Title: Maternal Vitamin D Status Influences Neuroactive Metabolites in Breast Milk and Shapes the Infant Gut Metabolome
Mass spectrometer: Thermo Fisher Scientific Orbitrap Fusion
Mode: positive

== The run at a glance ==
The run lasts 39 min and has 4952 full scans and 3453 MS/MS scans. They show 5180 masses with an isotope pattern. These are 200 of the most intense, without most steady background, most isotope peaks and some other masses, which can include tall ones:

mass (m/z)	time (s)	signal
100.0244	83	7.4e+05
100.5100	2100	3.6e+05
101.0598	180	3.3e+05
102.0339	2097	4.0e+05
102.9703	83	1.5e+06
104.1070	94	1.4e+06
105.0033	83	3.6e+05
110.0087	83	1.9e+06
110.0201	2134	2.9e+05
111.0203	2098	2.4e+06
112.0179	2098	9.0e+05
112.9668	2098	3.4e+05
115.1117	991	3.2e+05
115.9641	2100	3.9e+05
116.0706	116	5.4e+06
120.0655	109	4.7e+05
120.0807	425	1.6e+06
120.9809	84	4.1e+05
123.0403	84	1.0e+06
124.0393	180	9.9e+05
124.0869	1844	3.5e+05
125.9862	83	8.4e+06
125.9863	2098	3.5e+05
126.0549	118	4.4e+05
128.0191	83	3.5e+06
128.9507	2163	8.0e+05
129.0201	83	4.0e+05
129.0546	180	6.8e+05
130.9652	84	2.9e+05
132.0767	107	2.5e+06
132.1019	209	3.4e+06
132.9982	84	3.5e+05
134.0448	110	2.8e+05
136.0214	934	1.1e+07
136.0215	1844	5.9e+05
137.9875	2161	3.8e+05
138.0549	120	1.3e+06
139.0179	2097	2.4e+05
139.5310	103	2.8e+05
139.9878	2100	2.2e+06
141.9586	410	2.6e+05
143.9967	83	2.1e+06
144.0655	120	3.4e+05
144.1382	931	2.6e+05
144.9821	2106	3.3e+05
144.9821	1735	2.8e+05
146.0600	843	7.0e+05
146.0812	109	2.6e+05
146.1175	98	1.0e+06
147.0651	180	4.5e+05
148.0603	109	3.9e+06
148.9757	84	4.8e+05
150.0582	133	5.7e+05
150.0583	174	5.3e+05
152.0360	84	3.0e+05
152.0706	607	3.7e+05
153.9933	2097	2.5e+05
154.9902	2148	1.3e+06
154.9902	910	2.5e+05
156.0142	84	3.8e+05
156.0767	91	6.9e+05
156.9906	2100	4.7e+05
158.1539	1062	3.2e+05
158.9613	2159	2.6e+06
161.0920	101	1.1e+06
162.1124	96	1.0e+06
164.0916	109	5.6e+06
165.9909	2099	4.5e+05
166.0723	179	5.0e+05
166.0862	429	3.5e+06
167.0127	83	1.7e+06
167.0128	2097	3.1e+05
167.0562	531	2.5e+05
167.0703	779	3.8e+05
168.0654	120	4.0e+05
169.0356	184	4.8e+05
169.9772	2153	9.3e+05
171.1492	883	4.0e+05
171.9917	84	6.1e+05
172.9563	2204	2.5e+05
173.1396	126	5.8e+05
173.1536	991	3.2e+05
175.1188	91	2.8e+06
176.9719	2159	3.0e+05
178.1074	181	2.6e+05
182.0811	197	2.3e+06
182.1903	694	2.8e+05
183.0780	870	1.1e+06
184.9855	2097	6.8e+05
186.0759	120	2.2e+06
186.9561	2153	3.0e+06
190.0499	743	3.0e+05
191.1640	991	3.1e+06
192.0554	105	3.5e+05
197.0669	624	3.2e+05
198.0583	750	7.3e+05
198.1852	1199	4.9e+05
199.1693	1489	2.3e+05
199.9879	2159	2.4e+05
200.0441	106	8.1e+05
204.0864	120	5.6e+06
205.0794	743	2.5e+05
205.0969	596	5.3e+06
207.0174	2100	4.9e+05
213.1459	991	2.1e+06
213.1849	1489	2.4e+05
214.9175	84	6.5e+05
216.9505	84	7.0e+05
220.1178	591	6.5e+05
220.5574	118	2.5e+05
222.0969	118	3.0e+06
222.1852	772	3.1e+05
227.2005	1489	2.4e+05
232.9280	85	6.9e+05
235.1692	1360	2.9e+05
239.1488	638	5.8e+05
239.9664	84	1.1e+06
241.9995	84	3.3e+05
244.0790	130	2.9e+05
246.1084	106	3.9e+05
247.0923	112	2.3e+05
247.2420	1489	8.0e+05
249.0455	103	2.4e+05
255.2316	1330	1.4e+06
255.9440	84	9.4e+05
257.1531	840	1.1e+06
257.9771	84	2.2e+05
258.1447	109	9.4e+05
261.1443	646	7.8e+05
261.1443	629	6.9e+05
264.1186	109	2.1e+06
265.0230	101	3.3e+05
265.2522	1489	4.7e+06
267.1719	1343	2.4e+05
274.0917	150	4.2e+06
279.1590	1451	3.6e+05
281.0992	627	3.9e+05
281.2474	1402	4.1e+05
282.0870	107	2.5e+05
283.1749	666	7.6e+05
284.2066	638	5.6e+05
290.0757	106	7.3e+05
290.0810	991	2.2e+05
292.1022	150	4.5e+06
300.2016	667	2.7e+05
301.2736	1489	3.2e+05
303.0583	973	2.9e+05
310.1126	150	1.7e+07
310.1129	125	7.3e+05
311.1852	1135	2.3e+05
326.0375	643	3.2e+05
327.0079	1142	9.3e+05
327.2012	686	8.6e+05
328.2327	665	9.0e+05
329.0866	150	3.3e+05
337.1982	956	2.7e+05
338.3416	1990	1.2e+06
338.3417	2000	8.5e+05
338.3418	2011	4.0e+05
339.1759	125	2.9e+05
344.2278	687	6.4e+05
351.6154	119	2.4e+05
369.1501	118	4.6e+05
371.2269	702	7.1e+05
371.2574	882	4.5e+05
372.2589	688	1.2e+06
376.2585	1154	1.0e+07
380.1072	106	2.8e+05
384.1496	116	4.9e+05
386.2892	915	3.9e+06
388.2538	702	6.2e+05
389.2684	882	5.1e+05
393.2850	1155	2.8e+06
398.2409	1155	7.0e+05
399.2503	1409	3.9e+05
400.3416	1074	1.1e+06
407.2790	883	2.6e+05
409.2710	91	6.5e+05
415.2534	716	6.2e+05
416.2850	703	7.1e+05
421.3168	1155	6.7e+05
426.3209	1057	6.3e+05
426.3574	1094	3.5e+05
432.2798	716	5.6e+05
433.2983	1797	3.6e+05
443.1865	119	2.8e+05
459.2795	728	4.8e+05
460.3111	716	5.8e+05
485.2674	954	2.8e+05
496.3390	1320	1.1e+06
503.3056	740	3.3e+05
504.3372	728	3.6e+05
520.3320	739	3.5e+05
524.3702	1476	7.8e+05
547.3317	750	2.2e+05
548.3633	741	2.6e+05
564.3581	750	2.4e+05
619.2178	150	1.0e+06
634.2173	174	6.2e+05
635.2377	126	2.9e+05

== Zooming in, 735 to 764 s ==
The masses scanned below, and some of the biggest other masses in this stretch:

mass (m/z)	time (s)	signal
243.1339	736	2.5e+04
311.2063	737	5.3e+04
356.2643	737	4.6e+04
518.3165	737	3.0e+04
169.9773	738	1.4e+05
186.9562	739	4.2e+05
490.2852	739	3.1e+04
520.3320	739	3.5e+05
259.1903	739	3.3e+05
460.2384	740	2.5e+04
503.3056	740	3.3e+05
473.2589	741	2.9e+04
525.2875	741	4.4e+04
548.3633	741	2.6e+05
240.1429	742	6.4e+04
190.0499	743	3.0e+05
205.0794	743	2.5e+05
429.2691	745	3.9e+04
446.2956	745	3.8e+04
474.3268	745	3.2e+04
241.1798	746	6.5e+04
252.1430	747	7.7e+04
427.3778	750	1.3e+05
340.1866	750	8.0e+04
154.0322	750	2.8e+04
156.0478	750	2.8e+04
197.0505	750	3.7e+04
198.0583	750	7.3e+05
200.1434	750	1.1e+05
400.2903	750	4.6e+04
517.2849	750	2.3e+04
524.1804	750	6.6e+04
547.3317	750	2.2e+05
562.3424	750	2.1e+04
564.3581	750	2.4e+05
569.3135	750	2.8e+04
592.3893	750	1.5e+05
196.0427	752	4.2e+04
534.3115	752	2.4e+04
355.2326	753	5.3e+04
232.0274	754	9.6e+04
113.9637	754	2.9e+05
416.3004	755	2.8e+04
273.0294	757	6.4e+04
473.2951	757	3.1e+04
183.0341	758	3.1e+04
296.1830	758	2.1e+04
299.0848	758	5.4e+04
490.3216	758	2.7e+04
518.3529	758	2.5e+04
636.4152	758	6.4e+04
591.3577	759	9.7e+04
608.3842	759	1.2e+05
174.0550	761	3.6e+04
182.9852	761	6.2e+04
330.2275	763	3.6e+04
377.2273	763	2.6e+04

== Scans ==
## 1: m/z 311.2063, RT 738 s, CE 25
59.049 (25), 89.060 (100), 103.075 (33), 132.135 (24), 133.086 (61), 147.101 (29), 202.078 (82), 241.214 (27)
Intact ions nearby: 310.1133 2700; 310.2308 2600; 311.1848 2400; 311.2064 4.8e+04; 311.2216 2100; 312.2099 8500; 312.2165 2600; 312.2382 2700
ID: Ion C14H31O7+, likely [M+H]+ of C14H30O7; structure open. Confidence 0.94. Class: Organooxygen compounds.
Peaks:
147.101 C7H15O3+
133.086 C6H13O3+
103.075 C5H11O2+
89.060 C4H9O2+
59.049 C3H7O+
Possible structures for C14H30O7 [M+H]+ (probability):
COCCOCCOCCOCCOCCOCCOC, p=10%
CC(O)COC(C)COCCOCCOCCOCCO (in silico), p=3%
not listed, p=87%

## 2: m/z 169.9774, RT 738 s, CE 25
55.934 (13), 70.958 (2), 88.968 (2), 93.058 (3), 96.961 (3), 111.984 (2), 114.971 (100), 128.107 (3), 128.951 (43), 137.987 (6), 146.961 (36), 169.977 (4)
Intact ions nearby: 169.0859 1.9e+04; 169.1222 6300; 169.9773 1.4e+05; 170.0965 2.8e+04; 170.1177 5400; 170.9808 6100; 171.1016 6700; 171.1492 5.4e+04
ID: Reads as inorganic or metal-containing ion. Confidence 0.80.

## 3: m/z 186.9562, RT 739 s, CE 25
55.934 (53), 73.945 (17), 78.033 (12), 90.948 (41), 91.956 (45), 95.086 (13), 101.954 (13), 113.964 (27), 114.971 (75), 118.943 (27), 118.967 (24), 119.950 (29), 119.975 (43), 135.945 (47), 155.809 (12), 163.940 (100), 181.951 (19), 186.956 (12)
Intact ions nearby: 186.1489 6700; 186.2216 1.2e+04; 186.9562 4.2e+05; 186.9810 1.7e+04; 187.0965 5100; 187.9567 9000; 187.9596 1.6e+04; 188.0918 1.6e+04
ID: Reads as inorganic or metal-containing ion. Confidence 0.80.

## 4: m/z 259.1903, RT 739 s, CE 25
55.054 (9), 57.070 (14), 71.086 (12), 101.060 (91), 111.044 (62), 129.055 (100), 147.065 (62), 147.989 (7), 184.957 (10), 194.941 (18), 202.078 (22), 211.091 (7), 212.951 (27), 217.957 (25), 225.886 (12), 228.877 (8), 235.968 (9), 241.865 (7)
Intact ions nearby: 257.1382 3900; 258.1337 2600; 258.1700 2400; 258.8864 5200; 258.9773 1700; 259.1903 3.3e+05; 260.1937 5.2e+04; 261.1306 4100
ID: [M+H]+ of C14H26O4; probably Mono(2-ethylhexyl) adipate, CCCCC(CC)COC(=O)CCCCC(=O)O or a near isomer. Confidence 0.79.
Peaks:
147.065 C6H11O4+
129.055 C6H9O3+
111.044 C6H7O2+
101.060 C5H9O2+
71.086 C5H11+
57.070 C4H9+
55.054 C4H7+
Possible structures for C14H26O4 [M+H]+ (probability):
Mono(2-ethylhexyl) adipate, CCCCC(CC)COC(=O)CCCCC(=O)O, p=19%
Diisobutyl adipate, CC(C)COC(=O)CCCCC(=O)OCC(C)C, p=4%
not listed, p=77%

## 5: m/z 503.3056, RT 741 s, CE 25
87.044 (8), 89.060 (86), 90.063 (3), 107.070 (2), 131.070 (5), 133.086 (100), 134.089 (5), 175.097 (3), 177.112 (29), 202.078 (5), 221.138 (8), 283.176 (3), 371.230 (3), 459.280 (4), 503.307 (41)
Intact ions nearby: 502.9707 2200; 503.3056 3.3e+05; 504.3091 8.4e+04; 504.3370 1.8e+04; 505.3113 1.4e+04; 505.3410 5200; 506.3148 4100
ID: C22H46O12, seen as [M+H]+. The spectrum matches undecaethylene glycol, OCCOCCOCCOCCOCCOCCOCCOCCOCCOCCOCCO (MSI level 2). Belongs to Organooxygen compounds.
Peaks:
503.307 precursor
459.280 C20H43O11+
283.176 C12H27O7+ (*OCCOCCOCCOCCOCCOCCO)
221.138 C10H21O5+ (*CCOCCOCCOCCOCCO)
177.112 C8H17O4+ (*CCOCCOCCOCCO)
175.097 C8H15O4+
133.086 C6H13O3+ (*CCOCCOCCO)
131.070 C6H11O3+
107.070 C4H11O3+ (*OCCOCCO)
89.060 C4H9O2+ (*CCOCCO)
87.044 C4H7O2+

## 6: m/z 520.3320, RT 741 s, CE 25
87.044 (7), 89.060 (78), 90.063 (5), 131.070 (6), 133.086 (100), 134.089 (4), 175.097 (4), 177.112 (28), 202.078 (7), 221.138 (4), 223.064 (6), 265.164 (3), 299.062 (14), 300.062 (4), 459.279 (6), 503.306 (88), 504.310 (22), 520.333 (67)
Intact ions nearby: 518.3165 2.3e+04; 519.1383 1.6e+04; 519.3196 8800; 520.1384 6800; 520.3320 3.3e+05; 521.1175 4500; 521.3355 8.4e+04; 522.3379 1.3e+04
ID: Comes out with scan 5, and the two masses fit one molecule, C22H46O12, as [M+H]+ there and [M+NH4]+ here. Tentative: undecaethylene glycol (C22H46O12, [M+NH4]+), OCCOCCOCCOCCOCCOCCOCCOCCOCCOCCOCCO, or a close isomer.
Peaks:
520.333 precursor
503.306 C22H47O12+
221.138 C10H21O5+
177.112 C8H17O4+
175.097 C8H15O4+
133.086 C6H13O3+
131.070 C6H11O3+
89.060 C4H9O2+
87.044 C4H7O2+

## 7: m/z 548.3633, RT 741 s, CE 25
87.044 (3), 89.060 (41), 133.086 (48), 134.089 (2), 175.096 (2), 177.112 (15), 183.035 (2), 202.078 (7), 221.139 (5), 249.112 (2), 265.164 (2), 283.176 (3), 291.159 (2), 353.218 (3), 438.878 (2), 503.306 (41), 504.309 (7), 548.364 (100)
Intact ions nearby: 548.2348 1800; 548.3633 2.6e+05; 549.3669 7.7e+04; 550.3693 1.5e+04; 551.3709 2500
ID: Ion C24H54NO12+, likely [M+NH4]+ of C24H50O12; structure open. Confidence 0.77.
Peaks:
548.364 precursor
503.306 C22H47O12+
291.159 C17H23O4+
265.164 C12H25O6+
249.112 C14H17O4+
221.139 C10H21O5+
202.078 C16H10+•
177.112 C8H17O4+
175.096 C8H15O4+
133.086 C6H13O3+
89.060 C4H9O2+
87.044 C4H7O2+
Possible structures for C24H50O12 [M+NH4]+ (probability):
CCOCCOCCOCCOCCOCCOCCOCCOCCOCCOCCOCCO (in silico), p=17%
not listed, p=83%

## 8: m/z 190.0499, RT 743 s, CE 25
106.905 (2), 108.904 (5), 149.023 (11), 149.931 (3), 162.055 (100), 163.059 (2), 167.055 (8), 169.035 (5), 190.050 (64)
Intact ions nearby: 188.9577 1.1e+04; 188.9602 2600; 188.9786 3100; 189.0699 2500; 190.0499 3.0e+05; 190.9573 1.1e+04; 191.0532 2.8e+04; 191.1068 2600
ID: Tentative composition C10H8NO3+. Confidence 0.73.
Peaks:
190.050 precursor
162.055 C9H8NO2+
149.023 C8H5O3+
Possible structures for C10H7NO3 [M+H]+ (probability):
2-methylisoquinoline-1,3,4-trione, CN1C(=O)C(=O)c2ccccc2C1=O, p=8%
Kynurenic acid, O=C(O)c1cc(=O)c2ccccc2[nH]1, p=6%
not listed, p=86%

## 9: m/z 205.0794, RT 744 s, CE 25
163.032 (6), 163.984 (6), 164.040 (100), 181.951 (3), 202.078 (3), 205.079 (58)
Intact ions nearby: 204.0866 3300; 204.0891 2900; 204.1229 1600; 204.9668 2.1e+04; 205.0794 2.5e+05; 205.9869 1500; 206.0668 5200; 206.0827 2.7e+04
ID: Tentative composition C11H13N2S+. This spectrum alone may not be enough to confirm it. Confidence 0.83.
Peaks:
205.079 precursor
164.040 C8H8N2S+•
163.032 C8H7N2S+
Possible structures for C11H12N2S [M+H]+ (probability):
1-methyl-2-prop-2-enylsulfanylbenzimidazole, C=CCSc1nc2ccccc2n1C, p=15%
not listed, p=85%

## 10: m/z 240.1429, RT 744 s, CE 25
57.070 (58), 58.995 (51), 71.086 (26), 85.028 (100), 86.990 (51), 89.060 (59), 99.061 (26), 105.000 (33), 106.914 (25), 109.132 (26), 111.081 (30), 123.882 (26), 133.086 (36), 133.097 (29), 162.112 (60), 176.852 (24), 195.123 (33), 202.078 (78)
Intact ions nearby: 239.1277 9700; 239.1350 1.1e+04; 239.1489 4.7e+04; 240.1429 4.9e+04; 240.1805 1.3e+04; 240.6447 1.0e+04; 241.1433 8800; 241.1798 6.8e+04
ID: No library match. No confident formula. Low-mass fragments fit 162.112 C7H16NO3+, 133.097 C5H13N2O2+, 133.086 C6H13O3+, 111.081 C7H11O+, 89.060 C4H9O2+, 71.086 C5H11+, 57.070 C4H9+.

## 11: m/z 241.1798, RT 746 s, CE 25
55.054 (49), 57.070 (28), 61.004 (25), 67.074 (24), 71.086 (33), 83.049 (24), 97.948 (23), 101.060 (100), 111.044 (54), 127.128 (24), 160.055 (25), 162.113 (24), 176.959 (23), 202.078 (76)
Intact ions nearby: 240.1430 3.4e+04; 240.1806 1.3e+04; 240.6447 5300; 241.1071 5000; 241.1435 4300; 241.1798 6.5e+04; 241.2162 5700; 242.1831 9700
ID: [M+H-H2O]+ of C14H26O4; a weak lead is dibutyladipate, CCCCOC(=O)CCCCC(=O)OCCCC or something close to it. This scan alone may not settle the call. Confidence 0.53.
Peaks:
111.044 C6H7O2+
101.060 C5H9O2+
83.049 C5H7O+
71.086 C5H11+
57.070 C4H9+
55.054 C4H7+
Possible structures for C14H26O4 [M+H-H2O]+ (probability):
dibutyladipate, CCCCOC(=O)CCCCC(=O)OCCCC, p=27%
not listed, p=73%

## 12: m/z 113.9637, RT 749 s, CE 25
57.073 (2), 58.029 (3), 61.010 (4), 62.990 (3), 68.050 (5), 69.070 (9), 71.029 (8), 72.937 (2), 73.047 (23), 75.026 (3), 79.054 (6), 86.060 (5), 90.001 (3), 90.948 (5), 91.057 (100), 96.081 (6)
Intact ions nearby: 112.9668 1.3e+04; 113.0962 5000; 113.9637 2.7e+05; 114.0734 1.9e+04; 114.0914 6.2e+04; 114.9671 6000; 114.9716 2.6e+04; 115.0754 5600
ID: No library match. No confident formula.

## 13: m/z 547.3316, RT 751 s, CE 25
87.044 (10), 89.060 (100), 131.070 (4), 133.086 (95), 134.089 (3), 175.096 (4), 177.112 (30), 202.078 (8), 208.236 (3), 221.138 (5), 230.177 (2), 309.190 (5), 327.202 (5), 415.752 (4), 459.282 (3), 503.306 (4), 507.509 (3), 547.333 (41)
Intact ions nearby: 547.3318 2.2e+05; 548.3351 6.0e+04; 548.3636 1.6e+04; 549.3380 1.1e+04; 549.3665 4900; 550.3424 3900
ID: The ion is C24H51O13+. Confidence 0.99. Class: Organooxygen compounds.
Peaks:
547.333 precursor
503.306 C22H47O12+
327.202 C14H31O8+
309.190 C14H29O7+
221.138 C10H21O5+
177.112 C8H17O4+
175.096 C8H15O4+
133.086 C6H13O3+
131.070 C6H11O3+
89.060 C4H9O2+
87.044 C4H7O2+

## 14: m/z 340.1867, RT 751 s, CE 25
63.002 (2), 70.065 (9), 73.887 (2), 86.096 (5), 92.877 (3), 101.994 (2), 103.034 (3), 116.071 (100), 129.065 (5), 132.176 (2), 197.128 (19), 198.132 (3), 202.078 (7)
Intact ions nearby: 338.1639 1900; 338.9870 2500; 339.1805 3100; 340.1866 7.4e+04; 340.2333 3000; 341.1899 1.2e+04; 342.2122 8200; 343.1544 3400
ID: [M+H]+ of C16H25N3O5; a weak lead is CCC(C)C(NC(=O)C1CCC(=O)N1)C(=O)N1CCCC1C(=O)O or something close to it. Confidence 0.59.
Peaks:
197.128 C10H17N2O2+
129.065 C5H9N2O2+
116.071 C5H10NO2+
86.096 C5H12N+
70.065 C4H8N+

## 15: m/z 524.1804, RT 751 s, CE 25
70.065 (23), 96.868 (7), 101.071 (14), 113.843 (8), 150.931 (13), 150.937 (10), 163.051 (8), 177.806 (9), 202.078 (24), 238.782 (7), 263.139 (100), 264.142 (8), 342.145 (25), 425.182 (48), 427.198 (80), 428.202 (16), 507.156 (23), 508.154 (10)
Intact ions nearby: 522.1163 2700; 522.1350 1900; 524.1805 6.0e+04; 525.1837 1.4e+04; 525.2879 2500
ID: Ion C22H30N5O8S+, likely [M+NH4]+ of C22H26N4O8S; structure open. Confidence 0.84. Class: Carboxylic acids and derivatives.
Peaks:
427.198 C22H27N4O5+
425.182 C22H25N4O5+
263.139 C14H19N2O3+
163.051 C8H7N2O2+
101.071 C4H9N2O+
70.065 C4H8N+

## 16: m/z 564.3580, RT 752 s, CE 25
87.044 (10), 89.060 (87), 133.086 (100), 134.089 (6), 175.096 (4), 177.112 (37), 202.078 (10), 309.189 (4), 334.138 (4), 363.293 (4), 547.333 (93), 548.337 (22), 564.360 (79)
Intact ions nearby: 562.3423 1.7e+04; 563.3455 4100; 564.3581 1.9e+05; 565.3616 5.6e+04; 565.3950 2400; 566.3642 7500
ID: Elutes with scan 13, and together they fit one molecule, C24H50O13, as [M+H]+ there and [M+NH4]+ here. C24H50O13, [M+NH4]+: dodecaethylene glycol or an isomer (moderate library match). OCCOCCOCCOCCOCCOCCOCCOCCOCCOCCOCCOCCO. Belongs to Organooxygen compounds.
Peaks:
564.360 precursor
547.333 C24H51O13+
309.189 C14H29O7+
177.112 C8H17O4+
175.096 C8H15O4+
133.086 C6H13O3+
89.060 C4H9O2+
87.044 C4H7O2+

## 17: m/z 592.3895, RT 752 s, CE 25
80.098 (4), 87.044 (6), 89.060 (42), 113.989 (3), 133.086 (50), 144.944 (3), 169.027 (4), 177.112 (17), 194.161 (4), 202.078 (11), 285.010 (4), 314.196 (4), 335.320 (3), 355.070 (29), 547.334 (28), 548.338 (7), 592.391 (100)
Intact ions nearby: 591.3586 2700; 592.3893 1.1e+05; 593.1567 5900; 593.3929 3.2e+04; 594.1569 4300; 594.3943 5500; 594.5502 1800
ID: Tentative composition C26H58NO13+. This spectrum alone may not be enough to confirm it. Confidence 0.52.
Peaks:
592.391 precursor
547.334 C24H51O13+
314.196 C16H28NO5+
202.078 C16H10+•
177.112 C8H17O4+
133.086 C6H13O3+
89.060 C4H9O2+
87.044 C4H7O2+
Possible structures for C26H54O13 [M+NH4]+ (probability):
CCOCCOCCOCCOCCOCCOCCOCCOCCOCCOCCOCCOCCO, p=20%
OCCOCCOCCOCCOCCOCCCCOCCOCCOCCOCCOCCOCCO, p=10%
not listed, p=70%

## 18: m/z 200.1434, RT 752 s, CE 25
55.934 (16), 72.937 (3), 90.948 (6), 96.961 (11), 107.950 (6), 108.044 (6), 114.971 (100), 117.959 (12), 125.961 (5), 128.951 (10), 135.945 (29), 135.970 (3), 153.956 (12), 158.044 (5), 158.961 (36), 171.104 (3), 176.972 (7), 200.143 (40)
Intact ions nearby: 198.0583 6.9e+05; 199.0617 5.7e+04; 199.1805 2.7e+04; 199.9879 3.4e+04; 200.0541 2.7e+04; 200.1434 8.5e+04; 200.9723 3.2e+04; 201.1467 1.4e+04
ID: Reads as inorganic or metal-containing ion. Confidence 0.80. The spectrum may be mixed.

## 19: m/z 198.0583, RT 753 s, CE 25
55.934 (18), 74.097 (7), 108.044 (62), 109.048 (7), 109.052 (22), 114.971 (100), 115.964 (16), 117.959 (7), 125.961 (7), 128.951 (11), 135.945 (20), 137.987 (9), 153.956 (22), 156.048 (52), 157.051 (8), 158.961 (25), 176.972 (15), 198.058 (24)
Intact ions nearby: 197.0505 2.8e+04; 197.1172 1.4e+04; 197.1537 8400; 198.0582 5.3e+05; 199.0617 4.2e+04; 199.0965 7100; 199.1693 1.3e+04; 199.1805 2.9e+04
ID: Tentative composition C9H12NO2S+. Confidence 0.80.
Peaks:
198.058 precursor
156.048 C7H10NOS+
114.971 C3HNO2S+•
109.052 C6H7NO+•
108.044 C6H6NO+

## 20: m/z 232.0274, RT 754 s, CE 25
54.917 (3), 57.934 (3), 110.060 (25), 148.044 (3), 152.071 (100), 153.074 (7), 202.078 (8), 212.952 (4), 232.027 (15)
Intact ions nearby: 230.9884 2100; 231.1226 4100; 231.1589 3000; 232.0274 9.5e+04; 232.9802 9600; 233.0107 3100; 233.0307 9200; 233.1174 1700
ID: [M+H]+ of C8H9NO5S: Paracetamol sulfate, CC(=O)Nc1ccc(OS(=O)(=O)O)cc1. Confidence 0.91. Class: Organic sulfuric acids and derivatives.
Peaks:
232.027 precursor
152.071 C8H10NO2+ (*Oc1ccc(NC(C)=O)cc1)
110.060 C6H8NO+
Possible structures for C8H9NO5S [M+H]+ (probability):
Paracetamol sulfate, CC(=O)Nc1ccc(OS(=O)(=O)O)cc1, p=91%
not listed, p=9%

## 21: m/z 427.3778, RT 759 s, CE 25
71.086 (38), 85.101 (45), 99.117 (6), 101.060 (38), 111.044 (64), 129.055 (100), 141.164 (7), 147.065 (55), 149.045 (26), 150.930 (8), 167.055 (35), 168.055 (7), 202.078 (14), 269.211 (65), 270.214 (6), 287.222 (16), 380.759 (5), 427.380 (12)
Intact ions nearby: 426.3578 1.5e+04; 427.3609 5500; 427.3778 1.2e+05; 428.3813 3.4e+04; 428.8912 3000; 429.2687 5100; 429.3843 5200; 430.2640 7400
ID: Ion C26H51O4+, likely [M+H]+ of C26H50O4; structure open. Confidence 0.99.
Peaks:
427.380 precursor
287.222 C16H31O4+
269.211 C16H29O3+
147.065 C6H11O4+
141.164 C10H21+
129.055 C6H9O3+
111.044 C6H7O2+
101.060 C5H9O2+
99.117 C7H15+
85.101 C6H13+
71.086 C5H11+
Possible structures for C26H50O4 [M+H]+ (probability):
bis(8-methylnonyl) hexanedioate, CC(C)CCCCCCCOC(=O)CCCCC(=O)OCCCCCCCC(C)C, p=21%
didecyl hexanedioate, CCCCCCCCCCOC(=O)CCCCC(=O)OCCCCCCCCCC, p=5%
CC(C)CCCC(C)CCOC(=O)CCCCC(=O)OCCC(C)CCCC(C)C (in silico), p=4%
bis(5-methyl-2-propan-2-ylhexyl) hexanedioate, CC(C)CCC(COC(=O)CCCCC(=O)OCC(CCC(C)C)C(C)C)C(C)C, p=4%
bis(2-ethyloctyl) hexanedioate, CCCCCCC(CC)COC(=O)CCCCC(=O)OCC(CC)CCCCCC, p=4%
not listed, p=62%

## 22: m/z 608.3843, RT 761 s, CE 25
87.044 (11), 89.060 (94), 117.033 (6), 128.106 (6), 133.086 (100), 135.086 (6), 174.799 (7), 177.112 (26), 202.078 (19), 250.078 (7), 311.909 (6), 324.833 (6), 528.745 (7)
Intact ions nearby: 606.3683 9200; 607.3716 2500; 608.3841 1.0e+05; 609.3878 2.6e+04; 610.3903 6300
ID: [M+NH4]+ of C26H54O14: HO-PEG13-OH, OCCOCCOCCOCCOCCOCCOCCOCCOCCOCCOCCOCCOCCO. Confidence 0.94. Class: Organooxygen compounds.
Peaks:
202.078 C16H10+•
177.112 C8H17O4+ (*CCOCCOCCOCCO)
133.086 C6H13O3+ (*CCOCCOCCO)
117.033 C8H5O+
89.060 C4H9O2+ (*CCOCCO)
87.044 C4H7O2+
Possible structures for C26H54O14 [M+NH4]+ (probability):
HO-PEG13-OH, OCCOCCOCCOCCOCCOCCOCCOCCOCCOCCOCCOCCOCCO, p=94%
not listed, p=6%

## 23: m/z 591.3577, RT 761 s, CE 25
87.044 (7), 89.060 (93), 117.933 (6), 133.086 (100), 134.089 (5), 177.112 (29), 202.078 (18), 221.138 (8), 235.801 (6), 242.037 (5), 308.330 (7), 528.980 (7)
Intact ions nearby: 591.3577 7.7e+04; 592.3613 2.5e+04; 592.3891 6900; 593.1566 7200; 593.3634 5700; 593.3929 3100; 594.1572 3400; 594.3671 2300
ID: Comes out with scan 22, and together they fit one molecule, C26H54O14, as [M+NH4]+ there and [M+H]+ here. [M+H]+ of C26H54O14. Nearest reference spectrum HO-PEG13-OH, OCCOCCOCCOCCOCCOCCOCCOCCOCCOCCOCCOCCOCCO; the fit is partial, so an isomer is as likely.
Peaks:
221.138 C10H21O5+
177.112 C8H17O4+
133.086 C6H13O3+
89.060 C4H9O2+
87.044 C4H7O2+

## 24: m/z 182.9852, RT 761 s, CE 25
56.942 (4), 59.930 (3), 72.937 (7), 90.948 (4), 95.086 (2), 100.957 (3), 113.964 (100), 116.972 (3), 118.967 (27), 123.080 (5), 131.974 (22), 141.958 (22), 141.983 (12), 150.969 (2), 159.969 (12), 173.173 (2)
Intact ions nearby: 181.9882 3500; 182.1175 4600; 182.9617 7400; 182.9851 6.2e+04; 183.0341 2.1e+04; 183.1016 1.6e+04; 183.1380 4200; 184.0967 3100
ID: Reads as inorganic or metal-containing ion. Confidence 0.80.

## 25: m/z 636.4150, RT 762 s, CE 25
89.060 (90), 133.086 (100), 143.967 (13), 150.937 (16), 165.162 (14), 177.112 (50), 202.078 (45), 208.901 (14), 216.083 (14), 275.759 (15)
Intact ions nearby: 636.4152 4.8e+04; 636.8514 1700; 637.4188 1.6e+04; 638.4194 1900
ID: Tentative composition C28H62NO14+. This spectrum alone may not be enough to confirm it. Confidence 0.68.
Peaks:
202.078 C16H10+•
177.112 C8H17O4+
133.086 C6H13O3+
89.060 C4H9O2+

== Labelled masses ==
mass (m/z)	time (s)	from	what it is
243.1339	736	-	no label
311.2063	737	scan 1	probably C14H30O7 [M+H]+, in a PEG-type series, so probably a contaminant
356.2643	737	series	probably a PEG-type polymer or detergent, one of a series with steps of C2H4O
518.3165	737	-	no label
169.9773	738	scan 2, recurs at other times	probably an inorganic or metal-containing ion (perhaps background, or a peak's tail)
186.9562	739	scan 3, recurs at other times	probably an inorganic or metal-containing ion (perhaps background, or a peak's tail)
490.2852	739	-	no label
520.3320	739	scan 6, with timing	probably [M+NH4]+ of the molecule that gives 503.3056 (putatively undecaethylene glycol), usually a lab contaminant
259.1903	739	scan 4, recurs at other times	likely Mono(2-ethylhexyl) adipate or an isomer, C14H26O4 [M+H]+, usually a lab contaminant (perhaps background, or a peak's tail)
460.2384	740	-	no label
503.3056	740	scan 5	putatively undecaethylene glycol, C22H46O12 [M+H]+, usually a lab contaminant
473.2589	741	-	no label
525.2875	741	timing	probably [M+Na]+ of the molecule that gives 503.3056 (putatively undecaethylene glycol), usually a lab contaminant
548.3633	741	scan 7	probably C24H50O12 [M+NH4]+, in a PEG-type series, so probably a contaminant
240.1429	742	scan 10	no label
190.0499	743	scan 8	tentatively C10H8NO3+
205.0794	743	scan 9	tentatively C11H13N2S+
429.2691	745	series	probably a PEG-type polymer or detergent, one of a series with steps of C2H4O
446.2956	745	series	probably a PEG-type polymer or detergent, one of a series with steps of C2H4O
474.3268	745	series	probably a PEG-type polymer or detergent, one of a series with steps of C2H4O
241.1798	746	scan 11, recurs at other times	tentatively dibutyladipate or an isomer, C14H26O4 [M+H-H2O]+, usually a lab contaminant (perhaps background, or a peak's tail)
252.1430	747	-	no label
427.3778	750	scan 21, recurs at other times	probably C26H50O4 [M+H]+ (perhaps background, or a peak's tail)
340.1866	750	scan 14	tentatively CCC(C)C(NC(=O)C1CCC(=O)N1)C(=O)N1CCCC1C(=O)O or an isomer, C16H25N3O5 [M+H]+
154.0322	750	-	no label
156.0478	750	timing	probably an in-source fragment of the molecule that gives 198.0583 (tentatively C9H12NO2S+)
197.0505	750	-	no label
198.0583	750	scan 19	tentatively C9H12NO2S+
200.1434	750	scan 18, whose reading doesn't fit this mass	no label
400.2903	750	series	probably a PEG-type polymer or detergent, one of a series with steps of C2H4O
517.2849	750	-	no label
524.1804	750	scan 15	probably C22H26N4O8S [M+NH4]+
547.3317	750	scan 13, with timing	probably [M+H]+ of the molecule that gives 564.3581 (tentatively dodecaethylene glycol or an isomer), usually a lab contaminant
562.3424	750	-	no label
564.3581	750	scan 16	tentatively dodecaethylene glycol or an isomer, C24H50O13 [M+NH4]+, usually a lab contaminant
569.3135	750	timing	probably [M+Na]+ of the molecule that gives 564.3581 (tentatively dodecaethylene glycol or an isomer), usually a lab contaminant
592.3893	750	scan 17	tentatively C26H58NO13+, in a PEG-type series, so probably a contaminant
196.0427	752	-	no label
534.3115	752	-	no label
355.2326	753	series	probably a PEG-type polymer or detergent, one of a series with steps of C2H4O
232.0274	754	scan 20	Paracetamol sulfate, C8H9NO5S [M+H]+
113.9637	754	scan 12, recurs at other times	no label (perhaps background, or a peak's tail)
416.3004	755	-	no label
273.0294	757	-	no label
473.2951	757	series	probably a PEG-type polymer or detergent, one of a series with steps of C2H4O
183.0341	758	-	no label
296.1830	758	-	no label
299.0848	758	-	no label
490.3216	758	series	probably a PEG-type polymer or detergent, one of a series with steps of C2H4O
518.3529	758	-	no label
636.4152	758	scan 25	tentatively C28H62NO14+, in a PEG-type series, so probably a contaminant
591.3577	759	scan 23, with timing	probably [M+H]+ of the molecule that gives 608.3842 (HO-PEG13-OH), usually a lab contaminant
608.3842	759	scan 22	HO-PEG13-OH, C26H54O14 [M+NH4]+, usually a lab contaminant
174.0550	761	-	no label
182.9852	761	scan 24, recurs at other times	probably an inorganic or metal-containing ion (perhaps background, or a peak's tail)
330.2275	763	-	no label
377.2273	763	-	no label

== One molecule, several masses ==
- At 740 s, 3 masses probably come from one molecule, putatively undecaethylene glycol (C22H46O12), usually a lab contaminant: 503.3056 [M+H]+, 525.2875 [M+Na]+ and 520.3320 [M+NH4]+.
- At 750 s, 3 masses probably come from one molecule, tentatively dodecaethylene glycol or an isomer (C24H50O13), usually a lab contaminant: 564.3581 [M+NH4]+, 547.3317 [M+H]+ and 569.3135 [M+Na]+.
- At 759 s, 2 masses probably come from one molecule, HO-PEG13-OH (C26H54O14), usually a lab contaminant: 608.3842 [M+NH4]+ and 591.3577 [M+H]+.